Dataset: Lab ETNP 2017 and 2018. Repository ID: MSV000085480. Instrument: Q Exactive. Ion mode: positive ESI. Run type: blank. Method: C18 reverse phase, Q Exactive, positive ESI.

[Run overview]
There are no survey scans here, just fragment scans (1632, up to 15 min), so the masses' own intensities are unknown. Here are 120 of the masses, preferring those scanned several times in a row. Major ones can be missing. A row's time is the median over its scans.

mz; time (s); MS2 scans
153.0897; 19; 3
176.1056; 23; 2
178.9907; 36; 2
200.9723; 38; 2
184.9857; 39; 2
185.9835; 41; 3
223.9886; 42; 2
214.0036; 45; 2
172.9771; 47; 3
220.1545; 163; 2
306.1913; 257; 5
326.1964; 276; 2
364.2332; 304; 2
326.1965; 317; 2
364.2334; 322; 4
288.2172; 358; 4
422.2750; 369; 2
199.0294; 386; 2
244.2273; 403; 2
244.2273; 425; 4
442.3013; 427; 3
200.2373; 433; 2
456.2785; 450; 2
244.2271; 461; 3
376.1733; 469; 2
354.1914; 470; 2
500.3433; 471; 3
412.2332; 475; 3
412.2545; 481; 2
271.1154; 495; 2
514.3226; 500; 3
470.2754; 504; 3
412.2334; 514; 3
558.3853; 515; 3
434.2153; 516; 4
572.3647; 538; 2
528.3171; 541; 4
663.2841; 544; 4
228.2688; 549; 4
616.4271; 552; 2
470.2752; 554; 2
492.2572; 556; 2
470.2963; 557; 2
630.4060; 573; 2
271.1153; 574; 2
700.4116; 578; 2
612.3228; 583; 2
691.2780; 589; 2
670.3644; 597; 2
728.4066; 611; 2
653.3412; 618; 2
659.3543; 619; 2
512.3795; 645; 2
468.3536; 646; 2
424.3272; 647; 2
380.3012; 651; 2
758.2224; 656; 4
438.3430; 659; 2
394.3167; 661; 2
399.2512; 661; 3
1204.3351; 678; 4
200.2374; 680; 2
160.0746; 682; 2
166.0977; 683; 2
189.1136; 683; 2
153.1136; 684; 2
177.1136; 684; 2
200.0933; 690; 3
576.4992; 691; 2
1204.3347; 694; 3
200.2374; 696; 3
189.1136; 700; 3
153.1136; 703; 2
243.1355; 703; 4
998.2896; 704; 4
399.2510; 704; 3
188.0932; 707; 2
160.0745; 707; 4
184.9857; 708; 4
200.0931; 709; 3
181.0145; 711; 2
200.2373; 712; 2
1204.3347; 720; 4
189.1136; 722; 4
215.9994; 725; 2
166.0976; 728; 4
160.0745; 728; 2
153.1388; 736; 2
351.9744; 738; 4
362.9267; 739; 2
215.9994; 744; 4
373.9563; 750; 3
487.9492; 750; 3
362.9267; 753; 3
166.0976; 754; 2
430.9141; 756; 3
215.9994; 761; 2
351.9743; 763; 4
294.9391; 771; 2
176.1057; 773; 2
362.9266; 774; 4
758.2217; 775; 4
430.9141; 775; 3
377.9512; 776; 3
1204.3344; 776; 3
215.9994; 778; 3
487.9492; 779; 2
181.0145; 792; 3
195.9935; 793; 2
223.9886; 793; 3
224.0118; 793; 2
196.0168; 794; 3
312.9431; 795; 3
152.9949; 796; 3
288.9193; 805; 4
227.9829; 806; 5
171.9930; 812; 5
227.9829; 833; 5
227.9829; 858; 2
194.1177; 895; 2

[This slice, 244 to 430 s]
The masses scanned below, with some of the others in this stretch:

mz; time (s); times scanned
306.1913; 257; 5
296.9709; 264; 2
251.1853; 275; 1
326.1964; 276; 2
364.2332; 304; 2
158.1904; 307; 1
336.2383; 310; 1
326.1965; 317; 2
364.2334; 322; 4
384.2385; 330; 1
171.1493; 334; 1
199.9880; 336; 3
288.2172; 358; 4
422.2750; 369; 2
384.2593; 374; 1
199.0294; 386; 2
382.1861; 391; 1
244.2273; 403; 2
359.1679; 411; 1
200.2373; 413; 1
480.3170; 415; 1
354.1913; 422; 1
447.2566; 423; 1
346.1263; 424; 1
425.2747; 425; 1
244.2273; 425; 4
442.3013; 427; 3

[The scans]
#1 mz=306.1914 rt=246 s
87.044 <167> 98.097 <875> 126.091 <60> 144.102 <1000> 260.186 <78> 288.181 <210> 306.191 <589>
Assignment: Ion C14H28NO6+, likely [M+H]+ of C14H27NO6; structure open. (p = 0.98). Likely class: Carboxylic acids and derivatives.
Peak assignments: 87.044 C4H7O2+; 98.097 C6H12N+; 126.091 C7H12NO+ (loss of C7H16O5); 144.102 C7H14NO2+ (loss of C7H14O4); 260.186 C13H26NO4+ (loss of CH2O2); 288.181 C14H26NO5+ (loss of H2O); 306.191 C14H28NO6+ precursor

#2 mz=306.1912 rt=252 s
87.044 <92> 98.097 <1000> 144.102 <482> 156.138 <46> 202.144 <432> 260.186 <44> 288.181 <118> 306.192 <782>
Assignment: Ion C14H28NO6+, likely [M+H]+ of C14H27NO6; structure open. (p = 0.98). Likely class: Carboxylic acids and derivatives.
Peak assignments: 87.044 C4H7O2+; 98.097 C6H12N+; 144.102 C7H14NO2+ (loss of C7H14O4); 156.138 C9H18NO+ (loss of C5H10O5); 202.144 C10H20NO3+ (loss of C4H8O3); 260.186 C13H26NO4+ (loss of CH2O2); 288.181 C14H26NO5+ (loss of H2O); 306.192 C14H28NO6+ precursor

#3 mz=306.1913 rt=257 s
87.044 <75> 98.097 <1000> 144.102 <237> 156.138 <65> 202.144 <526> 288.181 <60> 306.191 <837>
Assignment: Ion C14H28NO6+, likely [M+H]+ of C14H27NO6; structure open. (p = 0.98). Likely class: Carboxylic acids and derivatives.
Peak assignments: 87.044 C4H7O2+; 98.097 C6H12N+; 144.102 C7H14NO2+ (loss of C7H14O4); 156.138 C9H18NO+ (loss of C5H10O5); 202.144 C10H20NO3+ (loss of C4H8O3); 288.181 C14H26NO5+ (loss of H2O); 306.191 C14H28NO6+ precursor

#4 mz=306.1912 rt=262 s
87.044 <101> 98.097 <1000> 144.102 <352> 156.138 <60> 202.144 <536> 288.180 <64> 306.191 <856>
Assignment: Ion C14H28NO6+, likely [M+H]+ of C14H27NO6; structure open. (p = 0.98). Likely class: Carboxylic acids and derivatives.
Peak assignments: 87.044 C4H7O2+; 98.097 C6H12N+; 144.102 C7H14NO2+ (loss of C7H14O4); 156.138 C9H18NO+ (loss of C5H10O5); 202.144 C10H20NO3+ (loss of C4H8O3); 288.180 C14H26NO5+ (loss of H2O); 306.191 C14H28NO6+ precursor

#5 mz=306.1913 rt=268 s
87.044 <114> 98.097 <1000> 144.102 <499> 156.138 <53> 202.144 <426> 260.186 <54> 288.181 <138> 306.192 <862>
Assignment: Ion C14H28NO6+, likely [M+H]+ of C14H27NO6; structure open. (p = 0.98). Likely class: Carboxylic acids and derivatives.
Peak assignments: 87.044 C4H7O2+; 98.097 C6H12N+; 144.102 C7H14NO2+ (loss of C7H14O4); 156.138 C9H18NO+ (loss of C5H10O5); 202.144 C10H20NO3+ (loss of C4H8O3); 260.186 C13H26NO4+ (loss of CH2O2); 288.181 C14H26NO5+ (loss of H2O); 306.192 C14H28NO6+ precursor

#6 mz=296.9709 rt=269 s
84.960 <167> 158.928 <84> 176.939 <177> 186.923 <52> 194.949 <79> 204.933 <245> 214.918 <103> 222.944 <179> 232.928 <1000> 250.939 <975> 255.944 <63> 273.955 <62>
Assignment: Reads as inorganic or metal-containing ion. (p = 0.80)

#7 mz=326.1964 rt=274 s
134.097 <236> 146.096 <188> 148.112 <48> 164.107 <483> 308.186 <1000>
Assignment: Ion formula C17H28NO5+; adduct and structure open. (p = 0.99).
Peak assignments: 134.097 C9H12N+ (loss of C8H16O5); 146.096 C10H12N+ (loss of C7H16O5); 148.112 C10H14N+ (loss of C7H14O5); 164.107 C10H14NO+ (loss of C7H14O4); 308.186 C17H26NO4+ (loss of H2O)

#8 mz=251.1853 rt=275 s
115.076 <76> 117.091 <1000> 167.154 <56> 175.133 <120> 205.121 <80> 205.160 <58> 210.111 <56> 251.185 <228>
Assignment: Ion C12H27O5+, likely [M+H]+ of C12H26O5; structure open. (p = 0.97). Likely class: Organooxygen compounds.
Structure candidates for C12H26O5 [M+H]+, most likely first: CC(O)COCC(C)OC(C)COCC(C)O: 0.29; Tetrapropylene glycol, CC(O)COC(C)COC(C)COC(C)CO: 0.18; CC(O)COC(C)COCC(C)OCC(C)O: 0.17; 1-[2-[2-(2-hydroxypropoxy)propoxy]propoxy]propan-2-ol, CC(O)COCC(C)OCC(C)OCC(C)O: 0.09; 3-[3-[3-(3-hydroxypropoxy)propoxy]propoxy]propan-1-ol, OCCCOCCCOCCCOCCCO: 0.09; not listed: 0.18
Peak assignments: 115.076 C6H11O2+; 117.091 C6H13O2+ (loss of C6H14O3); 175.133 C9H19O3+ (loss of C3H8O2); 251.185 C12H27O5+ precursor

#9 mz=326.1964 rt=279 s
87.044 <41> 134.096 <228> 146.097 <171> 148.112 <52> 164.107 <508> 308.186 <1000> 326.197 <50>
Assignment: Ion formula C17H28NO5+; adduct and structure open. (p = 0.99).
Peak assignments: 87.044 C4H7O2+; 134.096 C9H12N+ (loss of C8H16O5); 146.097 C10H12N+ (loss of C7H16O5); 148.112 C10H14N+ (loss of C7H14O5); 164.107 C10H14NO+ (loss of C7H14O4); 308.186 C17H26NO4+ (loss of H2O); 326.197 C17H28NO5+ precursor

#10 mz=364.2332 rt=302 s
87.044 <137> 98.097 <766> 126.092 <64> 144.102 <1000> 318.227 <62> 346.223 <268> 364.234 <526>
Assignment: Ion C17H34NO7+, likely [M+H]+ of C17H33NO7; structure open. (p = 0.84). Likely class: Carboxylic acids and derivatives.
Peak assignments: 87.044 C4H7O2+; 98.097 C6H12N+; 126.092 C7H12NO+; 144.102 C7H14NO2+; 318.227 C16H32NO5+ (loss of CH2O2); 346.223 C17H32NO6+ (loss of H2O); 364.234 C17H34NO7+ precursor

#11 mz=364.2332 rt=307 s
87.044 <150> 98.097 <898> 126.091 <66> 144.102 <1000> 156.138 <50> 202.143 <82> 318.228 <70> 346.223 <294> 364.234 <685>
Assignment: Ion C17H34NO7+, likely [M+H]+ of C17H33NO7; structure open. (p = 0.85). Likely class: Carboxylic acids and derivatives.
Peak assignments: 87.044 C4H7O2+; 98.097 C6H12N+; 126.091 C7H12NO+; 144.102 C7H14NO2+; 156.138 C9H18NO+; 202.143 C10H20NO3+ (loss of C7H14O4); 318.228 C16H32NO5+ (loss of CH2O2); 346.223 C17H32NO6+ (loss of H2O); 364.234 C17H34NO7+ precursor

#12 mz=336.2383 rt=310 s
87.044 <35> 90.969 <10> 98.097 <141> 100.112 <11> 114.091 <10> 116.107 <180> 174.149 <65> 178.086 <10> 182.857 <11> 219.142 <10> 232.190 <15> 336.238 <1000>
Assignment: Tentative composition C16H34NO6+. (p = 0.57).
Peak assignments: 87.044 C4H7O2+; 98.097 C6H12N+; 100.112 C6H14N+; 114.091 C6H12NO+; 116.107 C6H14NO+; 174.149 C9H20NO2+ (loss of C7H14O4); 178.086 C10H12NO2+; 232.190 C12H26NO3+ (loss of C4H8O3); 336.238 C16H34NO6+ precursor

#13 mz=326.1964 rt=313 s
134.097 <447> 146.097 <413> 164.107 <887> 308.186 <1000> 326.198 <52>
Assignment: Ion formula C17H28NO5+; adduct and structure open. (p = 0.99).
Peak assignments: 134.097 C9H12N+ (loss of C8H16O5); 146.097 C10H12N+ (loss of C7H16O5); 164.107 C10H14NO+ (loss of C7H14O4); 308.186 C17H26NO4+ (loss of H2O); 326.198 C17H28NO5+ precursor

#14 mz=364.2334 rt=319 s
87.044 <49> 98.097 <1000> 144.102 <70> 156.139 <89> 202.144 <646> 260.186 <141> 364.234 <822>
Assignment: Ion formula C17H34NO7+; adduct and structure open. (p = 0.98). Likely class: Carboxylic acids and derivatives.
Peak assignments: 87.044 C4H7O2+; 98.097 C6H12N+; 144.102 C7H14NO2+; 156.139 C9H18NO+; 202.144 C10H20NO3+ (loss of C7H14O4); 260.186 C13H26NO4+ (loss of C4H8O3); 364.234 C17H34NO7+ precursor

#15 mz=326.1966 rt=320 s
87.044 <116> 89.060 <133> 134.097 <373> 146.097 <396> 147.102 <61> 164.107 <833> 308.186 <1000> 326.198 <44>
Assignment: Ion formula C17H28NO5+; adduct and structure open. (p = 0.99).
Peak assignments: 87.044 C4H7O2+; 134.097 C9H12N+ (loss of C8H16O5); 146.097 C10H12N+ (loss of C7H16O5); 164.107 C10H14NO+ (loss of C7H14O4); 308.186 C17H26NO4+ (loss of H2O); 326.198 C17H28NO5+ precursor

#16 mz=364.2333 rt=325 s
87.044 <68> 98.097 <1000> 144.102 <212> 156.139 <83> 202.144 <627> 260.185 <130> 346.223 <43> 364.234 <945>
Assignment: Ion C17H34NO7+, likely [M+H]+ of C17H33NO7; structure open. (p = 0.89). Likely class: Carboxylic acids and derivatives.
Peak assignments: 87.044 C4H7O2+; 98.097 C6H12N+; 144.102 C7H14NO2+; 156.139 C9H18NO+; 202.144 C10H20NO3+ (loss of C7H14O4); 260.185 C13H26NO4+ (loss of C4H8O3); 346.223 C17H32NO6+ (loss of H2O); 364.234 C17H34NO7+ precursor

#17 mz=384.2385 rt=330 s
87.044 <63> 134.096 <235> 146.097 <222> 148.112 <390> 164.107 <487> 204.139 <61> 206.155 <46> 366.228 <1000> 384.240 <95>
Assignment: Ion C20H34NO6+, likely [M+H]+ of C20H33NO6; structure open. (p = 0.86).
Peak assignments: 87.044 C4H7O2+; 134.096 C9H12N+; 146.097 C10H12N+; 148.112 C10H14N+; 164.107 C10H14NO+; 204.139 C13H18NO+ (loss of C7H16O5); 206.155 C13H20NO+ (loss of C7H14O5); 366.228 C20H32NO5+ (loss of H2O); 384.240 C20H34NO6+ precursor

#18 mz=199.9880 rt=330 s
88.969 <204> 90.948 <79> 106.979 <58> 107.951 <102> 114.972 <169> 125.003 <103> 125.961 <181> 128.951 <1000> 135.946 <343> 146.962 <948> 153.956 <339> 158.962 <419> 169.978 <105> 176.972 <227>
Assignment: Reads as inorganic or metal-containing ion. (p = 0.80)

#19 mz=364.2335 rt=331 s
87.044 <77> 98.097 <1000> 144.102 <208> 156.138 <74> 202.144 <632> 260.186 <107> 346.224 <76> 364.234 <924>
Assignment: Ion C17H34NO7+, likely [M+H]+ of C17H33NO7; structure open. (p = 0.89). Likely class: Carboxylic acids and derivatives.
Peak assignments: 87.044 C4H7O2+; 98.097 C6H12N+; 144.102 C7H14NO2+; 156.138 C9H18NO+; 202.144 C10H20NO3+ (loss of C7H14O4); 260.186 C13H26NO4+ (loss of C4H8O3); 346.224 C17H32NO6+ (loss of H2O); 364.234 C17H34NO7+ precursor

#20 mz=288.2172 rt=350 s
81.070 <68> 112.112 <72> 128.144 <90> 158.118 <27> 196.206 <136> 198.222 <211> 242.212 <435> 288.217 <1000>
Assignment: Tentative composition C15H30NO4+. (p = 0.76).
Peak assignments: 81.070 C6H9+; 112.112 C7H14N+ (loss of C8H16O4); 128.144 C8H18N+ (loss of C7H12O4); 158.118 C8H16NO2+ (loss of C7H14O2); 196.206 C13H26N+ (loss of C2H4O4); 198.222 C13H28N+ (loss of C2H2O4); 242.212 C14H28NO2+ (loss of CH2O2); 288.217 C15H30NO4+ precursor

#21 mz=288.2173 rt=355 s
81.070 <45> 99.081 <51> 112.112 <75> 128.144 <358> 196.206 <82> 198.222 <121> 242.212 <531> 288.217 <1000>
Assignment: Tentative composition C15H30NO4+. (p = 0.76).
Peak assignments: 81.070 C6H9+; 99.081 C6H11O+ (loss of C9H19NO3); 112.112 C7H14N+ (loss of C8H16O4); 128.144 C8H18N+ (loss of C7H12O4); 196.206 C13H26N+ (loss of C2H4O4); 198.222 C13H28N+ (loss of C2H2O4); 242.212 C14H28NO2+ (loss of CH2O2); 288.217 C15H30NO4+ precursor

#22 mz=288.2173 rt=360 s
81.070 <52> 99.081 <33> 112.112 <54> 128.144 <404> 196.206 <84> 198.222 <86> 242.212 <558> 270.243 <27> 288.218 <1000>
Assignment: Tentative composition C15H30NO4+. (p = 0.76).
Peak assignments: 81.070 C6H9+; 99.081 C6H11O+ (loss of C9H19NO3); 112.112 C7H14N+ (loss of C8H16O4); 128.144 C8H18N+ (loss of C7H12O4); 196.206 C13H26N+ (loss of C2H4O4); 198.222 C13H28N+ (loss of C2H2O4); 242.212 C14H28NO2+ (loss of CH2O2); 288.218 C15H30NO4+ precursor

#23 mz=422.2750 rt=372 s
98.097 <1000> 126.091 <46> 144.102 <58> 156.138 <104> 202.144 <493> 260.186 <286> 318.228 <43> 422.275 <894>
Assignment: Level 4: C20H40NO8+.
Peak assignments: 98.097 C6H12N+; 126.091 C7H12NO+; 144.102 C7H14NO2+; 156.138 C9H18NO+; 202.144 C10H20NO3+; 260.186 C13H26NO4+ (loss of C7H14O4); 318.228 C16H32NO5+ (loss of C4H8O3); 422.275 C20H40NO8+ precursor

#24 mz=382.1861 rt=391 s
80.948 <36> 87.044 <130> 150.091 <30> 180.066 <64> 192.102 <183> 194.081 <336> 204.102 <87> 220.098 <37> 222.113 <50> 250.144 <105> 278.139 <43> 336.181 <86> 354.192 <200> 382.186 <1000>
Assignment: Ion formula C19H28NO7+; adduct and structure open. (p = 0.99).
Peak assignments: 87.044 C4H7O2+; 150.091 C9H12NO+; 180.066 C9H10NO3+; 192.102 C11H14NO2+ (loss of C8H14O5); 194.081 C10H12NO3+ (loss of C9H16O4); 204.102 C12H14NO2+ (loss of C7H14O5); 220.098 C12H14NO3+ (loss of C7H14O4); 222.113 C12H16NO3+ (loss of C7H12O4); 250.144 C14H20NO3+ (loss of C5H8O4); 278.139 C15H20NO4+ (loss of C4H8O3); 336.181 C18H26NO5+ (loss of CH2O2); 354.192 C18H28NO6+ (loss of CO); 382.186 C19H28NO7+ precursor

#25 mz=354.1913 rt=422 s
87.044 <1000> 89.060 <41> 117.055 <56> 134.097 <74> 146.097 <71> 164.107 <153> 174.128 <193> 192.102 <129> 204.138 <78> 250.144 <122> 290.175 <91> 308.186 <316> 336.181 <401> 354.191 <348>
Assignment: Ion C18H28NO6+, likely [M+H]+ of C18H27NO6; structure open. (p = 0.98).
Peak assignments: 87.044 C4H7O2+; 89.060 C4H9O2+; 117.055 C5H9O3+; 134.097 C9H12N+; 146.097 C10H12N+; 164.107 C10H14NO+ (loss of C8H14O5); 174.128 C12H16N+ (loss of C6H12O6); 192.102 C11H14NO2+ (loss of C7H14O4); 204.138 C13H18NO+ (loss of C5H10O5); 250.144 C14H20NO3+ (loss of C4H8O3); 290.175 C17H24NO3+ (loss of CH2O2 + H2O); 308.186 C17H26NO4+ (loss of CH2O2); 336.181 C18H26NO5+ (loss of H2O); 354.191 C18H28NO6+ precursor

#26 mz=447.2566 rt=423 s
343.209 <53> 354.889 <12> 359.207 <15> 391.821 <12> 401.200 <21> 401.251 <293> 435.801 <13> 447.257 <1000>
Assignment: Ion C20H40NaO9+, likely [M+Na]+ of C20H40O9; structure open. Another ion of the same compound would help confirm this. (p = 0.90).
Peak assignments: 343.209 C16H32NaO6+ (loss of C4H8O3); 359.207 C18H31O7+; 401.251 C19H38NaO7+ (loss of CH2O2); 447.257 C20H40NaO9+ precursor

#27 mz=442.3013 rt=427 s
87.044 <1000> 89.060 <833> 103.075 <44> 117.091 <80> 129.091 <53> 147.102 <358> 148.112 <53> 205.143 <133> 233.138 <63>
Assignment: Appears at about the same time as scan 26, and together they fit one molecule, C20H40O9, as [M+Na]+ there and [M+NH4]+ here. So this ion is probably C20H44NO9+.
Peak assignments: 87.044 C4H7O2+; 89.060 C4H9O2+; 103.075 C5H11O2+; 117.091 C6H13O2+; 129.091 C7H13O2+; 147.102 C7H15O3+; 205.143 C10H21O4+; 233.138 C11H21O5+

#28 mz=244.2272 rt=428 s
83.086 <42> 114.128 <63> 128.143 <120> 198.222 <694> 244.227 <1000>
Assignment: Ion C14H30NO2+, likely [M+H]+ of C14H29NO2; structure open. (p = 0.97). Likely class: Carboxylic acids and derivatives.
Peak assignments: 83.086 C6H11+ (loss of C8H19NO2); 114.128 C7H16N+ (loss of C7H14O2); 128.143 C8H18N+ (loss of C6H12O2); 198.222 C13H28N+ (loss of CH2O2); 244.227 C14H30NO2+ precursor

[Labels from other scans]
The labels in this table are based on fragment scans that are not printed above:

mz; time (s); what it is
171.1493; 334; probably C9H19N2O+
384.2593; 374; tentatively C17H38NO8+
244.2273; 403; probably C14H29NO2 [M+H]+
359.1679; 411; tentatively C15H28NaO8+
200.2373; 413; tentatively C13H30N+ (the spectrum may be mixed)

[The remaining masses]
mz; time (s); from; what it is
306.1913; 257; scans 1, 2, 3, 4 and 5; probably C14H27NO6 [M+H]+
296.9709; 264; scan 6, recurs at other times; probably an inorganic or metal-containing ion (perhaps background, or a peak's tail)
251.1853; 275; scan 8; probably C12H26O5 [M+H]+
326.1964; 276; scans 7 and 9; C17H28NO5+
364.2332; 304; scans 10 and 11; probably C17H33NO7 [M+H]+
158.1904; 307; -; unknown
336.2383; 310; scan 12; tentatively C16H34NO6+
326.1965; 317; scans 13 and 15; C17H28NO5+
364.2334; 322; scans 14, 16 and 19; probably C17H33NO7 [M+H]+
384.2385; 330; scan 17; probably C20H33NO6 [M+H]+
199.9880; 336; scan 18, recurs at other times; probably an inorganic or metal-containing ion (perhaps background, or a peak's tail)
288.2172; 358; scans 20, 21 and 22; tentatively C15H30NO4+
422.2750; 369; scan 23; C20H40NO8+
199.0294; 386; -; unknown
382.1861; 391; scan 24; C19H28NO7+
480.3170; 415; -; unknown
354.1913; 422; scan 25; probably C18H27NO6 [M+H]+
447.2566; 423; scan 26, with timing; probably [M+Na]+ of the molecule that gives 442.3013 (C20H40O9)
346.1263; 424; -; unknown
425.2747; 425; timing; probably [M+H]+ of the molecule that gives 442.3013 (C20H40O9)
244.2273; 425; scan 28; probably C14H29NO2 [M+H]+
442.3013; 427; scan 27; probably C20H40O9 [M+NH4]+

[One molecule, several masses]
- At 427 s, 3 masses probably come from one molecule, C20H40O9: 442.3013 [M+NH4]+, 425.2747 [M+H]+ and 447.2566 [M+Na]+.